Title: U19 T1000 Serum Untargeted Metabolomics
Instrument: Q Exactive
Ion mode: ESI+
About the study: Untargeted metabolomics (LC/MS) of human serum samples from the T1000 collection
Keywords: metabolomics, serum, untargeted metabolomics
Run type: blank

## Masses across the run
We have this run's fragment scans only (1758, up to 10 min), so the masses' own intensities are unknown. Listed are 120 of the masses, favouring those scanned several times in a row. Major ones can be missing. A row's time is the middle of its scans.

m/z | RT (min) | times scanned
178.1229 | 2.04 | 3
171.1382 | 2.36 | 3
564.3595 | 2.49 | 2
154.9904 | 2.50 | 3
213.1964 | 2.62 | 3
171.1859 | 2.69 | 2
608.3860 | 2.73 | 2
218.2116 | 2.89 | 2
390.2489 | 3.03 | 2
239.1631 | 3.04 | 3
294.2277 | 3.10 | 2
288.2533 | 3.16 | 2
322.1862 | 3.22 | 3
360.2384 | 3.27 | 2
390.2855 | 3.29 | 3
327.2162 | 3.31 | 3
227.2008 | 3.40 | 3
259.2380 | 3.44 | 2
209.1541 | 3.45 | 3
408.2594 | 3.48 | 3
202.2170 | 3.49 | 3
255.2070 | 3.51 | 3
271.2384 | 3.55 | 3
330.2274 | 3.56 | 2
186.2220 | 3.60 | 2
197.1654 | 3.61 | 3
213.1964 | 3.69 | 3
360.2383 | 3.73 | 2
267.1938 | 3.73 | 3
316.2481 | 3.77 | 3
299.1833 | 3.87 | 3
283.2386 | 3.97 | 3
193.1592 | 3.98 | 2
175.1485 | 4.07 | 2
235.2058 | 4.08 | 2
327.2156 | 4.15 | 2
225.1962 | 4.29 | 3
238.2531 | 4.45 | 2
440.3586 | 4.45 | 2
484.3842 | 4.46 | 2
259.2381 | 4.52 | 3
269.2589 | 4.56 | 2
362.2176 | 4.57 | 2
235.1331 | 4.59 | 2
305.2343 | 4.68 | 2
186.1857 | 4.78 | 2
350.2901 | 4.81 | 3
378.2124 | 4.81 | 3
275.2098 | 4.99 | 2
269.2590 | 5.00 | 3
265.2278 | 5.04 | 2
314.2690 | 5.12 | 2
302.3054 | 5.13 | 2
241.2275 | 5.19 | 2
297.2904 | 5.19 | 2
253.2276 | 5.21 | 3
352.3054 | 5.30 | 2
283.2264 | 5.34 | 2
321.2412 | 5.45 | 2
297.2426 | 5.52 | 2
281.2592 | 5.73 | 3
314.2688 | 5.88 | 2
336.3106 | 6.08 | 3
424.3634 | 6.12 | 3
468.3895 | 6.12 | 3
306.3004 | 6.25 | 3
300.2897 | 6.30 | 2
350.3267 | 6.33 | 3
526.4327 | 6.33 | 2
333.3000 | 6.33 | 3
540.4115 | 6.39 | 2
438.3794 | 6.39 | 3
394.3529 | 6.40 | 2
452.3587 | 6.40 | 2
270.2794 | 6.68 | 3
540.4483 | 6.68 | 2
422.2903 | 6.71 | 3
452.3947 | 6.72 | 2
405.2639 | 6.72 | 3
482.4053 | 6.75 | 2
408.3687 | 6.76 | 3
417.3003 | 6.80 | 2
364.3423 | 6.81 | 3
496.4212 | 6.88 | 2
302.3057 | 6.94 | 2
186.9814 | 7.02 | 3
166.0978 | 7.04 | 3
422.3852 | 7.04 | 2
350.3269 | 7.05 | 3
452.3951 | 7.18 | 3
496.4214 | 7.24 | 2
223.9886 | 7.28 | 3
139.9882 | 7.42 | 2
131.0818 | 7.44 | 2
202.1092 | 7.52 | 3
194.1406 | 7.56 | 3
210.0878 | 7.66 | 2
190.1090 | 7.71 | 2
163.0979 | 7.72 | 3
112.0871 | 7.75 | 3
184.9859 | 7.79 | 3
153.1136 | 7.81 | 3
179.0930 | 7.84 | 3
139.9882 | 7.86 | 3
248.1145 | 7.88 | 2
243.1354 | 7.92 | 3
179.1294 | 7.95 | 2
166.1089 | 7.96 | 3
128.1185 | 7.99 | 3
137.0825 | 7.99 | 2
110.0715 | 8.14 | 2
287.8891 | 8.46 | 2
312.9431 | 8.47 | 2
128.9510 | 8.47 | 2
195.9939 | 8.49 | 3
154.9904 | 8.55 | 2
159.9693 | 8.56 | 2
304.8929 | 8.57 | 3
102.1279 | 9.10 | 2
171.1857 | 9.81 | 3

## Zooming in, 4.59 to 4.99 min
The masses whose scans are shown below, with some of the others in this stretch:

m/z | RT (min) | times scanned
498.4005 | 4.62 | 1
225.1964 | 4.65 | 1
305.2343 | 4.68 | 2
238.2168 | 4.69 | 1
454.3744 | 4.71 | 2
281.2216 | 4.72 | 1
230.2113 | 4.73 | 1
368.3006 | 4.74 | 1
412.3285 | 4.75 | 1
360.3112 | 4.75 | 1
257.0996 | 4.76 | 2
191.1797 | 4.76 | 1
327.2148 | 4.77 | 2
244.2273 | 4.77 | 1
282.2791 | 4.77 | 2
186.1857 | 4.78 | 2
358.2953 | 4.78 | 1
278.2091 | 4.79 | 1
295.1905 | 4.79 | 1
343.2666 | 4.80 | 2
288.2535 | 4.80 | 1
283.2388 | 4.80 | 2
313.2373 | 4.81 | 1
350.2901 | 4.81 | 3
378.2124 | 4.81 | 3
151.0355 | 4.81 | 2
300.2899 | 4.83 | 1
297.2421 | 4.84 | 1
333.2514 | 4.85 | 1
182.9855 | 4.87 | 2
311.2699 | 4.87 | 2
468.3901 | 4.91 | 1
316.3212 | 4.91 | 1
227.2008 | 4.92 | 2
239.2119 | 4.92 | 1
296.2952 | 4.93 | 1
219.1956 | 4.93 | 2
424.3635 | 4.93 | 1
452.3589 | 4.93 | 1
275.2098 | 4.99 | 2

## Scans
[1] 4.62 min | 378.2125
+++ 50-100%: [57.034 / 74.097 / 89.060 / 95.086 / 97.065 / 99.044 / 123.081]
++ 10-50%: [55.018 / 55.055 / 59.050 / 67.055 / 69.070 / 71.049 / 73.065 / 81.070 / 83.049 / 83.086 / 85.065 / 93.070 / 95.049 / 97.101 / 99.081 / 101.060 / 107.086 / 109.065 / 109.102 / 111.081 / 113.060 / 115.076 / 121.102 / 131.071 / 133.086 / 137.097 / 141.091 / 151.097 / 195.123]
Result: Tentative composition C17H32NO8+. Confidence 0.85.
Assigned peaks: 55.018 C3H3O+; 55.055 C4H7+; 57.034 C3H5O+; 59.050 C3H7O+; 67.055 C5H7+; 69.070 C5H9+; 71.049 C4H7O+; 73.065 C4H9O+; 81.070 C6H9+; 83.049 C5H7O+; 83.086 C6H11+; 85.065 C5H9O+; 89.060 C4H9O2+; 93.070 C7H9+; 95.049 C6H7O+; 95.086 C7H11+; 97.065 C6H9O+; 97.101 C7H13+; 99.044 C5H7O2+; 99.081 C6H11O+; 101.060 C5H9O2+; 107.086 C8H11+; 109.065 C7H9O+; 109.102 C8H13+; 111.081 C7H11O+; 113.060 C6H9O2+; 115.076 C6H11O2+; 123.081 C8H11O+; 131.071 C6H11O3+; 133.086 C6H13O3+; 137.097 C9H13O+; 141.091 C8H13O2+; 151.097 C6H15O4+; 195.123 C8H19O5+ loss of C9H13NO3

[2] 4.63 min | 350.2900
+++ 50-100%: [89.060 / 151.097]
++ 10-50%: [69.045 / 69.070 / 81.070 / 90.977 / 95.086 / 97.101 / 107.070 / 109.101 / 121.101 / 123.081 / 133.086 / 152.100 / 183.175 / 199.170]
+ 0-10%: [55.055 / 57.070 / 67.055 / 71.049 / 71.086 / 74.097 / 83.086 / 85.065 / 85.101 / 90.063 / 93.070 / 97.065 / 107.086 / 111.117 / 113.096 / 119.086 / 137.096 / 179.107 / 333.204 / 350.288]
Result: C18H40NO5+; most likely C18H36O5 as [M+NH4]+. No structure assigned. Confidence 0.82.
Assigned peaks: 55.055 C4H7+; 57.070 C4H9+; 67.055 C5H7+; 69.070 C5H9+; 71.049 C4H7O+; 71.086 C5H11+; 81.070 C6H9+; 83.086 C6H11+; 85.065 C5H9O+; 85.101 C6H13+; 93.070 C7H9+; 95.086 C7H11+; 97.065 C6H9O+; 97.101 C7H13+; 107.070 C4H11O3+; 107.086 C8H11+; 109.101 C8H13+; 111.117 C8H15+; 113.096 C7H13O+; 119.086 C9H11+; 123.081 C8H11O+; 137.096 C9H13O+; 151.097 C6H15O4+ loss of C12H25NO; 179.107 C11H15O2+; 183.175 C12H23O+; 350.288 C18H40NO5+ (precursor)

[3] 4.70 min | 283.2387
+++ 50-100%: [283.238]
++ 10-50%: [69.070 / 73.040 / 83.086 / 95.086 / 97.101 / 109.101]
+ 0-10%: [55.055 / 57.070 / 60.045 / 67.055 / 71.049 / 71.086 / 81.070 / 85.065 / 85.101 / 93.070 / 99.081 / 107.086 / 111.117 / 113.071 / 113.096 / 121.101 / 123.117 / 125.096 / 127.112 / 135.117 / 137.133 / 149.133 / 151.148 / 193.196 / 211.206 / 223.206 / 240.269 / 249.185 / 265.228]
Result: Precursor ion composition C16H31N2O2+; no structure assigned.
Assigned peaks: 55.055 C4H7+; 57.070 C4H9+; 60.045 C2H6NO+; 67.055 C5H7+; 69.070 C5H9+; 71.049 C4H7O+; 71.086 C5H11+; 73.040 C2H5N2O+; 81.070 C6H9+; 83.086 C6H11+; 85.065 C5H9O+ loss of C11H22N2O; 85.101 C6H13+ loss of C10H18N2O2; 93.070 C7H9+ loss of C9H22N2O2; 95.086 C7H11+ loss of C9H20N2O2; 97.101 C7H13+ loss of C9H18N2O2; 99.081 C6H11O+ loss of C10H20N2O; 107.086 C8H11+ loss of C8H20N2O2; 109.101 C8H13+ loss of C8H18N2O2; 111.117 C8H15+ loss of C8H16N2O2; 113.071 C5H9N2O+ loss of C11H22O; 113.096 C7H13O+ loss of C9H18N2O; 125.096 C8H13O+ loss of C8H18N2O; 127.112 C8H15O+ loss of C8H16N2O; 135.117 C10H15+ loss of C6H16N2O2; 137.133 C10H17+ loss of C6H14N2O2; 149.133 C11H17+ loss of C5H14N2O2; 151.148 C11H19+ loss of C5H12N2O2; 193.196 C14H25+ loss of C2H6N2O2; 211.206 C14H27O+ loss of C2H4N2O; 223.206 C15H27O+ loss of CH4N2O; 265.228 C16H29N2O+ loss of H2O; 283.238 C16H31N2O2+ (precursor)

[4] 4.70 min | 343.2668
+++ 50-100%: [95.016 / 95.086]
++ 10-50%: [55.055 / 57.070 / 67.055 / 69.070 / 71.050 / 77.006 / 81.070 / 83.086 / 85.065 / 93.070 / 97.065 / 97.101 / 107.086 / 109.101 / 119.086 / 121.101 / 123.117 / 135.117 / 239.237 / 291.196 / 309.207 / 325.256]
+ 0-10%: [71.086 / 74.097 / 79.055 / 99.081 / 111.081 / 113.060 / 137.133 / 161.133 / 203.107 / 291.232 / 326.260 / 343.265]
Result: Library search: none. Ranked ion formulas (unconfirmed): C20H39O2S+, score 0.61. If C20H39O2S+: peaks explained: 325.256 C20H37OS+, 239.237 C16H31O+, 161.133 C12H17+, 137.133 C10H17+, 135.117 C10H15+, 119.086 C9H11+, 113.060 C6H9O2+, 111.081 C7H11O+, 109.101 C8H13+, 107.086 C8H11+, 99.081 C6H11O+, 97.101 C7H13+, 97.065 C6H9O+, 95.086 C7H11+, 95.016 C2H7O2S+, 93.070 C7H9+, 85.065 C5H9O+, 83.086 C6H11+, 81.070 C6H9+, 79.055 C6H7+, 77.006 C2H5OS+, 71.086 C5H11+, 71.050 C4H7O+, 69.070 C5H9+, 67.055 C5H7+, 57.070 C4H9+, 55.055 C4H7+. Precursor loses H2O to 325.256.

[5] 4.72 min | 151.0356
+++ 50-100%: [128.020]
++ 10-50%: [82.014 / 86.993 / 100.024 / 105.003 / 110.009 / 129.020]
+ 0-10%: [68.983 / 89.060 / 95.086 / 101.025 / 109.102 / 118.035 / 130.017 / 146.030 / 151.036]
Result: Likely magnesium adduct ion: MgC5H7N2O2+. Confidence 0.79.

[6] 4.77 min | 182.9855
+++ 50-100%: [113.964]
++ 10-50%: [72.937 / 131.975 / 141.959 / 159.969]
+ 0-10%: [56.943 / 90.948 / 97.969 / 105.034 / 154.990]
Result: Likely inorganic or metal-containing ion. Confidence 0.80.

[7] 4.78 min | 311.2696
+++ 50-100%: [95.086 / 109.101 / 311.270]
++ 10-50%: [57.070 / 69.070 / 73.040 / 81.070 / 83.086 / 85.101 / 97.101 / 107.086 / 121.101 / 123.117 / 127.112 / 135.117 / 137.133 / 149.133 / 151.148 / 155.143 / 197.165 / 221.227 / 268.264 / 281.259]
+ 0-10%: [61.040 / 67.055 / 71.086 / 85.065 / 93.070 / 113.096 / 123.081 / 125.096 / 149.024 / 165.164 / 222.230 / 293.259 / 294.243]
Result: The ion is C18H35N2O2+. Confidence 0.98.
Assigned peaks: 57.070 C4H9+; 67.055 C5H7+; 69.070 C5H9+; 71.086 C5H11+; 73.040 C2H5N2O+; 81.070 C6H9+; 83.086 C6H11+; 85.065 C5H9O+; 85.101 C6H13+; 93.070 C7H9+; 95.086 C7H11+; 97.101 C7H13+; 107.086 C8H11+; 109.101 C8H13+; 113.096 C7H13O+ loss of C11H22N2O; 123.081 C8H11O+ loss of C10H24N2O; 125.096 C8H13O+ loss of C10H22N2O; 127.112 C8H15O+ loss of C10H20N2O; 135.117 C10H15+ loss of C8H20N2O2; 137.133 C10H17+ loss of C8H18N2O2; 149.133 C11H17+ loss of C7H18N2O2; 151.148 C11H19+ loss of C7H16N2O2; 155.143 C10H19O+ loss of C8H16N2O; 165.164 C12H21+ loss of C6H14N2O2; 197.165 C11H21N2O+ loss of C7H14O; 221.227 C16H29+ loss of C2H6N2O2; 268.264 C17H34NO+ loss of HNCO; 281.259 C17H33N2O+ loss of CH2O; 293.259 C18H33N2O+ loss of H2O; 294.243 C18H32NO2+ loss of NH3; 311.270 C18H35N2O2+ (precursor)

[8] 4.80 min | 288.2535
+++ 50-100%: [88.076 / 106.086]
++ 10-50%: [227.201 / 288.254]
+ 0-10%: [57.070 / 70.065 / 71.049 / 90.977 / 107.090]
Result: Neutral formula C16H33NO3 ([M+H]+); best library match Lauryl diethanolamide, SMILES C(CCCCCCCCC)CC(=O)N(CCO)CCO. Chain, branch and double-bond positions are not determined.
Assigned peaks: 57.070 C4H9+; 70.065 C4H8N+; 88.076 C4H10NO+; 106.086 C4H12NO2+ loss of C12H22O; 227.201 C14H27O2+ loss of C2H7NO; 288.254 C16H34NO3+ (precursor)

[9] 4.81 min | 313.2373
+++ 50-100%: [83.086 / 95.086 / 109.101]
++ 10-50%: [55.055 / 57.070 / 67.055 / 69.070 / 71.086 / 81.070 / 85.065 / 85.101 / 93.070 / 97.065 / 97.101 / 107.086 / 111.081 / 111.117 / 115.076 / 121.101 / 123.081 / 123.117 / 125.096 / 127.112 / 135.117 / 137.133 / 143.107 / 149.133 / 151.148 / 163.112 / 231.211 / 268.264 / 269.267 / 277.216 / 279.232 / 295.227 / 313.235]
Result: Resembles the [M+H]+ spectrum of FA 16:1 (m/z 255.2319); the precursor differs by +C2H2O2. That gives C18H32O4 ([M+H]+). The link is tentative.
Assigned peaks: 55.055 C4H7+; 57.070 C4H9+; 67.055 C5H7+; 69.070 C5H9+; 71.086 C5H11+; 81.070 C6H9+; 83.086 C6H11+; 85.065 C5H9O+; 85.101 C6H13+; 93.070 C7H9+; 95.086 C7H11+; 97.065 C6H9O+; 97.101 C7H13+; 107.086 C8H11+; 109.101 C8H13+; 111.081 C7H11O+; 111.117 C8H15+; 115.076 C6H11O2+ loss of C12H22O2; 125.096 C8H13O+ loss of C10H20O3; 127.112 C8H15O+ loss of C10H18O3; 135.117 C10H15+ loss of C8H18O4; 137.133 C10H17+ loss of C8H16O4; 143.107 C8H15O2+ loss of C10H18O2; 149.133 C11H17+ loss of C7H16O4; 151.148 C11H19+ loss of C7H14O4; 277.216 C18H29O2+ loss of 2 H2O; 295.227 C18H31O3+ loss of H2O; 313.235 C18H33O4+ (precursor)

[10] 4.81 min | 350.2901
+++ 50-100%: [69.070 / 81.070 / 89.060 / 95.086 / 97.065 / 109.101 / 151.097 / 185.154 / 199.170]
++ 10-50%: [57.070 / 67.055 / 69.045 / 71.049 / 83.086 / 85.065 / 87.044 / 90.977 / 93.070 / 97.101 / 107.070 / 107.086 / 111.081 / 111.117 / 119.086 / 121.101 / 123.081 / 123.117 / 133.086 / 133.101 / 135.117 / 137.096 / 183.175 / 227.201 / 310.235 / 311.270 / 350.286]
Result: Tentative composition C18H40NO5+. This ion alone may not settle the call. Confidence 0.88.
Assigned peaks: 57.070 C4H9+; 67.055 C5H7+; 69.070 C5H9+; 71.049 C4H7O+; 81.070 C6H9+; 83.086 C6H11+; 85.065 C5H9O+; 87.044 C4H7O2+; 93.070 C7H9+; 95.086 C7H11+; 97.065 C6H9O+; 97.101 C7H13+; 107.070 C4H11O3+; 107.086 C8H11+; 109.101 C8H13+; 111.081 C7H11O+; 111.117 C8H15+; 119.086 C9H11+; 123.081 C8H11O+; 133.101 C10H13+; 135.117 C10H15+; 137.096 C9H13O+; 151.097 C6H15O4+ loss of C12H25NO; 183.175 C12H23O+; 185.154 C11H21O2+

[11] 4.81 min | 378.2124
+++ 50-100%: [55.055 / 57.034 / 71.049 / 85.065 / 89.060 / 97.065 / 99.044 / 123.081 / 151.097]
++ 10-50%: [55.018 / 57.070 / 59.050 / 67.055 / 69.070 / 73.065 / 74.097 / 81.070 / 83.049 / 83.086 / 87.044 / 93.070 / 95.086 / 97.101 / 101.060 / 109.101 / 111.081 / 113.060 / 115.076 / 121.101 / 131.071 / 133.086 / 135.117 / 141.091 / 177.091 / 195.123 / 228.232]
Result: Tentative composition C17H32NO8+. Confidence 0.79.
Assigned peaks: 55.018 C3H3O+; 55.055 C4H7+; 57.034 C3H5O+; 57.070 C4H9+; 59.050 C3H7O+; 67.055 C5H7+; 69.070 C5H9+; 71.049 C4H7O+; 73.065 C4H9O+; 81.070 C6H9+; 83.049 C5H7O+; 83.086 C6H11+; 85.065 C5H9O+; 87.044 C4H7O2+; 89.060 C4H9O2+; 93.070 C7H9+; 95.086 C7H11+; 97.065 C6H9O+; 97.101 C7H13+; 99.044 C5H7O2+; 101.060 C5H9O2+; 109.101 C8H13+; 111.081 C7H11O+; 113.060 C6H9O2+; 115.076 C6H11O2+; 123.081 C8H11O+; 131.071 C6H11O3+; 133.086 C6H13O3+; 135.117 C10H15+; 141.091 C8H13O2+; 151.097 C6H15O4+; 177.091 C11H13O2+; 195.123 C8H19O5+ loss of C9H13NO3; 228.232 C14H30NO+ loss of C3H2O7

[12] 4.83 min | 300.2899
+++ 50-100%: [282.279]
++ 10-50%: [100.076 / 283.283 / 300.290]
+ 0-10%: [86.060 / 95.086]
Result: [M+H]+ of C18H37NO2. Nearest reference: SPB 18:1;O2; the fit is partial. Only the carbons, unsaturation and extra oxygens of the chain are known.
Assigned peaks: 86.060 C4H8NO+; 95.086 C7H11+; 282.279 C18H36NO+ loss of H2O; 300.290 C18H38NO2+ (precursor)

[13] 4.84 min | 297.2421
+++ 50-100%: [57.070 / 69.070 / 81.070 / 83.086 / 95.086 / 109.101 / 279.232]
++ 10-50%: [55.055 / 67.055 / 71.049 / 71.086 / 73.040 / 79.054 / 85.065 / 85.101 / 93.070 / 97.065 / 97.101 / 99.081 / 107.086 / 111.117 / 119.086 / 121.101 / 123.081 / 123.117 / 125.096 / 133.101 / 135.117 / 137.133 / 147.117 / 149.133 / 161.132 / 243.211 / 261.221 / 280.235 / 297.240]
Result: The ion is C18H33O3+. Confidence 1.00.
Assigned peaks: 55.055 C4H7+; 57.070 C4H9+; 67.055 C5H7+; 69.070 C5H9+; 71.049 C4H7O+; 71.086 C5H11+; 79.054 C6H7+; 81.070 C6H9+; 83.086 C6H11+; 85.065 C5H9O+; 85.101 C6H13+; 93.070 C7H9+; 95.086 C7H11+; 97.065 C6H9O+; 97.101 C7H13+; 99.081 C6H11O+ loss of C12H22O2; 107.086 C8H11+ loss of C10H22O3; 109.101 C8H13+ loss of C10H20O3; 111.117 C8H15+ loss of C10H18O3; 119.086 C9H11+; 123.081 C8H11O+ loss of C10H22O2; 125.096 C8H13O+ loss of C10H20O2; 133.101 C10H13+; 135.117 C10H15+ loss of C8H18O3; 137.133 C10H17+ loss of C8H16O3; 147.117 C11H15+; 149.133 C11H17+ loss of C7H16O3; 161.132 C12H17+; 243.211 C18H27+ loss of 3 H2O; 261.221 C18H29O+ loss of 2 H2O; 279.232 C18H31O2+ loss of H2O; 297.240 C18H33O3+ (precursor)

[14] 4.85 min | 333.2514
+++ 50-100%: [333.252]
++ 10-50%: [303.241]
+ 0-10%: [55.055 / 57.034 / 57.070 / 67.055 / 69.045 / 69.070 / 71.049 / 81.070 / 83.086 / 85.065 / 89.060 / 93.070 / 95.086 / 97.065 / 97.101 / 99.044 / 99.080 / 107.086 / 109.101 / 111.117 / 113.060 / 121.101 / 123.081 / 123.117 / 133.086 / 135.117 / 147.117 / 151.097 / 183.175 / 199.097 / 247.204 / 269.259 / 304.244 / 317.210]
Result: The ion is C18H34N2NaO2+. This ion alone may not settle the call. Confidence 0.93.
Assigned peaks: 55.055 C4H7+; 57.034 C3H5O+; 57.070 C4H9+; 67.055 C5H7+; 69.045 C3H5N2+; 69.070 C5H9+; 71.049 C4H7O+; 81.070 C6H9+; 83.086 C6H11+; 85.065 C5H9O+; 93.070 C7H9+; 95.086 C7H11+; 97.065 C6H9O+; 97.101 C7H13+; 99.044 C5H7O2+; 99.080 C6H11O+; 107.086 C8H11+; 109.101 C8H13+; 111.117 C8H15+; 113.060 C6H9O2+; 123.081 C8H11O+; 135.117 C10H15+ loss of C8H19N2NaO2; 147.117 C11H15+; 183.175 C12H23O+ loss of C6H11N2NaO; 247.204 C15H28NaO+ loss of C3H6N2O; 269.259 C16H33N2O+ loss of C2HNaO; 303.241 C17H32N2NaO+ loss of CH2O; 333.252 C18H34N2NaO2+ (precursor)

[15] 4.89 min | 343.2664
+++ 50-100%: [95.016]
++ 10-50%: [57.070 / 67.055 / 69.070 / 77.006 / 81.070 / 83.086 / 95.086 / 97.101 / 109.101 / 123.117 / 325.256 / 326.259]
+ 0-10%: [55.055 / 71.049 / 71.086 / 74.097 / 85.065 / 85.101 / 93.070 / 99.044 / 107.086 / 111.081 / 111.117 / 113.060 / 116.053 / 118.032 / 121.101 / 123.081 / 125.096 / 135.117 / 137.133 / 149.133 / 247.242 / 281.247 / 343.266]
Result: Formula only (level 4): ion C20H39O2S+; adduct uncertain.
Assigned peaks: 55.055 C4H7+; 57.070 C4H9+; 67.055 C5H7+; 69.070 C5H9+; 71.049 C4H7O+; 71.086 C5H11+; 77.006 C2H5OS+; 81.070 C6H9+; 83.086 C6H11+; 85.065 C5H9O+; 85.101 C6H13+; 93.070 C7H9+; 95.016 C2H7O2S+; 95.086 C7H11+; 97.101 C7H13+; 99.044 C5H7O2+; 107.086 C8H11+; 109.101 C8H13+; 111.081 C7H11O+; 111.117 C8H15+; 113.060 C6H9O2+; 123.081 C8H11O+; 125.096 C8H13O+; 135.117 C10H15+; 137.133 C10H17+; 149.133 C11H17+; 247.242 C18H31+; 281.247 C18H33O2+ loss of C2H6S; 325.256 C20H37OS+ loss of H2O; 343.266 C20H39O2S+ (precursor)

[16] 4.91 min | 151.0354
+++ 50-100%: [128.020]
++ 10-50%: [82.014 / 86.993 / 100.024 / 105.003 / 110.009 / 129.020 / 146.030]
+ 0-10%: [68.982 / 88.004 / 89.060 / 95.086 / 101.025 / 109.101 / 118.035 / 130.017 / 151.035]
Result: Likely magnesium adduct ion: MgC5H7N2O2+. Confidence 0.79.

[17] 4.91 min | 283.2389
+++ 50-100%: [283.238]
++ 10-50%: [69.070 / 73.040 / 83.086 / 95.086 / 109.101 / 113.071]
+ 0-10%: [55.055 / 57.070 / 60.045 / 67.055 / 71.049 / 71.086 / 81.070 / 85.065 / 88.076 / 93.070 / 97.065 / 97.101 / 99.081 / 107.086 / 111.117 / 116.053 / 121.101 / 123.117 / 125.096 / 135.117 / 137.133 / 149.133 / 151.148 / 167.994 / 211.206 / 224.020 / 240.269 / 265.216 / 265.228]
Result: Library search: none. Ranked ion formulas (unconfirmed): C16H31N2O2+, score 0.80. If C16H31N2O2+: peaks explained: 265.228 C16H29N2O+, 211.206 C14H27O+, 151.148 C11H19+, 149.133 C11H17+, 137.133 C10H17+, 135.117 C10H15+, 125.096 C8H13O+, 113.071 C5H9N2O+, 111.117 C8H15+, 109.101 C8H13+, 107.086 C8H11+, 99.081 C6H11O+, 97.101 C7H13+, 97.065 C6H9O+, 95.086 C7H11+, 93.070 C7H9+, 88.076 C4H10NO+, 85.065 C5H9O+, 83.086 C6H11+, 81.070 C6H9+, 73.040 C2H5N2O+, 71.086 C5H11+, 71.049 C4H7O+, 69.070 C5H9+, 67.055 C5H7+, 60.045 C2H6NO+, 57.070 C4H9+, 55.055 C4H7+. Precursor loses H2O to 265.228.

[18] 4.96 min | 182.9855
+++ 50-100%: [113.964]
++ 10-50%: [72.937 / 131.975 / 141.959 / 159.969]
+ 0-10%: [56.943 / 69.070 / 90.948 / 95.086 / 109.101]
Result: Likely inorganic or metal-containing ion. Confidence 0.80.

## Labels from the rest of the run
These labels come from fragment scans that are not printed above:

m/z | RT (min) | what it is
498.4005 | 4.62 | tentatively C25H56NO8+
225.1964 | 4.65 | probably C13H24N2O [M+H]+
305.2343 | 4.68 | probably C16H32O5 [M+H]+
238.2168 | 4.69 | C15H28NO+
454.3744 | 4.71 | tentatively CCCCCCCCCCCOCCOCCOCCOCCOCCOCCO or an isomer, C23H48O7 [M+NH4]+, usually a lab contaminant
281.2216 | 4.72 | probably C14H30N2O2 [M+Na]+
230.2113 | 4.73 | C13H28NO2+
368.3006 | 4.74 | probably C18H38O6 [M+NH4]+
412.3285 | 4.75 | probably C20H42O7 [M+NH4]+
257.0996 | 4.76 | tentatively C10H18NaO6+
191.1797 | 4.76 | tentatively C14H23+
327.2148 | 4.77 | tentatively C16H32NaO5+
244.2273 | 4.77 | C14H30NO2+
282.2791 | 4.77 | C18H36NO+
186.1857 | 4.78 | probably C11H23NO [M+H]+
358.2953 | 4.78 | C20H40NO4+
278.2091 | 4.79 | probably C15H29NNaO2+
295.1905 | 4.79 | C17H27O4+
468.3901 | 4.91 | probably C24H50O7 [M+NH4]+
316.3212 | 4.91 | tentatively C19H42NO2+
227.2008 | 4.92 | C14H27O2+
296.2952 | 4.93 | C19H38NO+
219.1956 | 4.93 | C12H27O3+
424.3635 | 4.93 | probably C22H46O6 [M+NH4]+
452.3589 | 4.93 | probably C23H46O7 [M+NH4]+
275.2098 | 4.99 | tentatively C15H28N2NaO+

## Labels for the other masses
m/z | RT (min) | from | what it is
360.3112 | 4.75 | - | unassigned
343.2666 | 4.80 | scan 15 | C20H39O2S+
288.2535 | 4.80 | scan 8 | putatively Lauryl diethanolamide or an isomer, C16H33NO3 [M+H]+, usually a lab contaminant
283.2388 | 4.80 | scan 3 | C16H31N2O2+
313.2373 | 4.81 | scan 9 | probably C18H32O4 [M+H]+
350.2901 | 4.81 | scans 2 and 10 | probably C18H36O5 [M+NH4]+
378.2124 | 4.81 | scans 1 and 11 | tentatively C17H32NO8+
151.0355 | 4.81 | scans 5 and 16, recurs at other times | probably a magnesium adduct ion (perhaps background, or a peak's tail)
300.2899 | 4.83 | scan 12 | tentatively SPB 18:1;O2 or an isomer, C18H37NO2 [M+H]+
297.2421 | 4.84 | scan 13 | C18H33O3+
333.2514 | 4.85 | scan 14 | probably C18H34N2NaO2+
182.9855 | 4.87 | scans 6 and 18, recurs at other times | probably an inorganic or metal-containing ion (perhaps background, or a peak's tail)
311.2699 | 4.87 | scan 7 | C18H35N2O2+
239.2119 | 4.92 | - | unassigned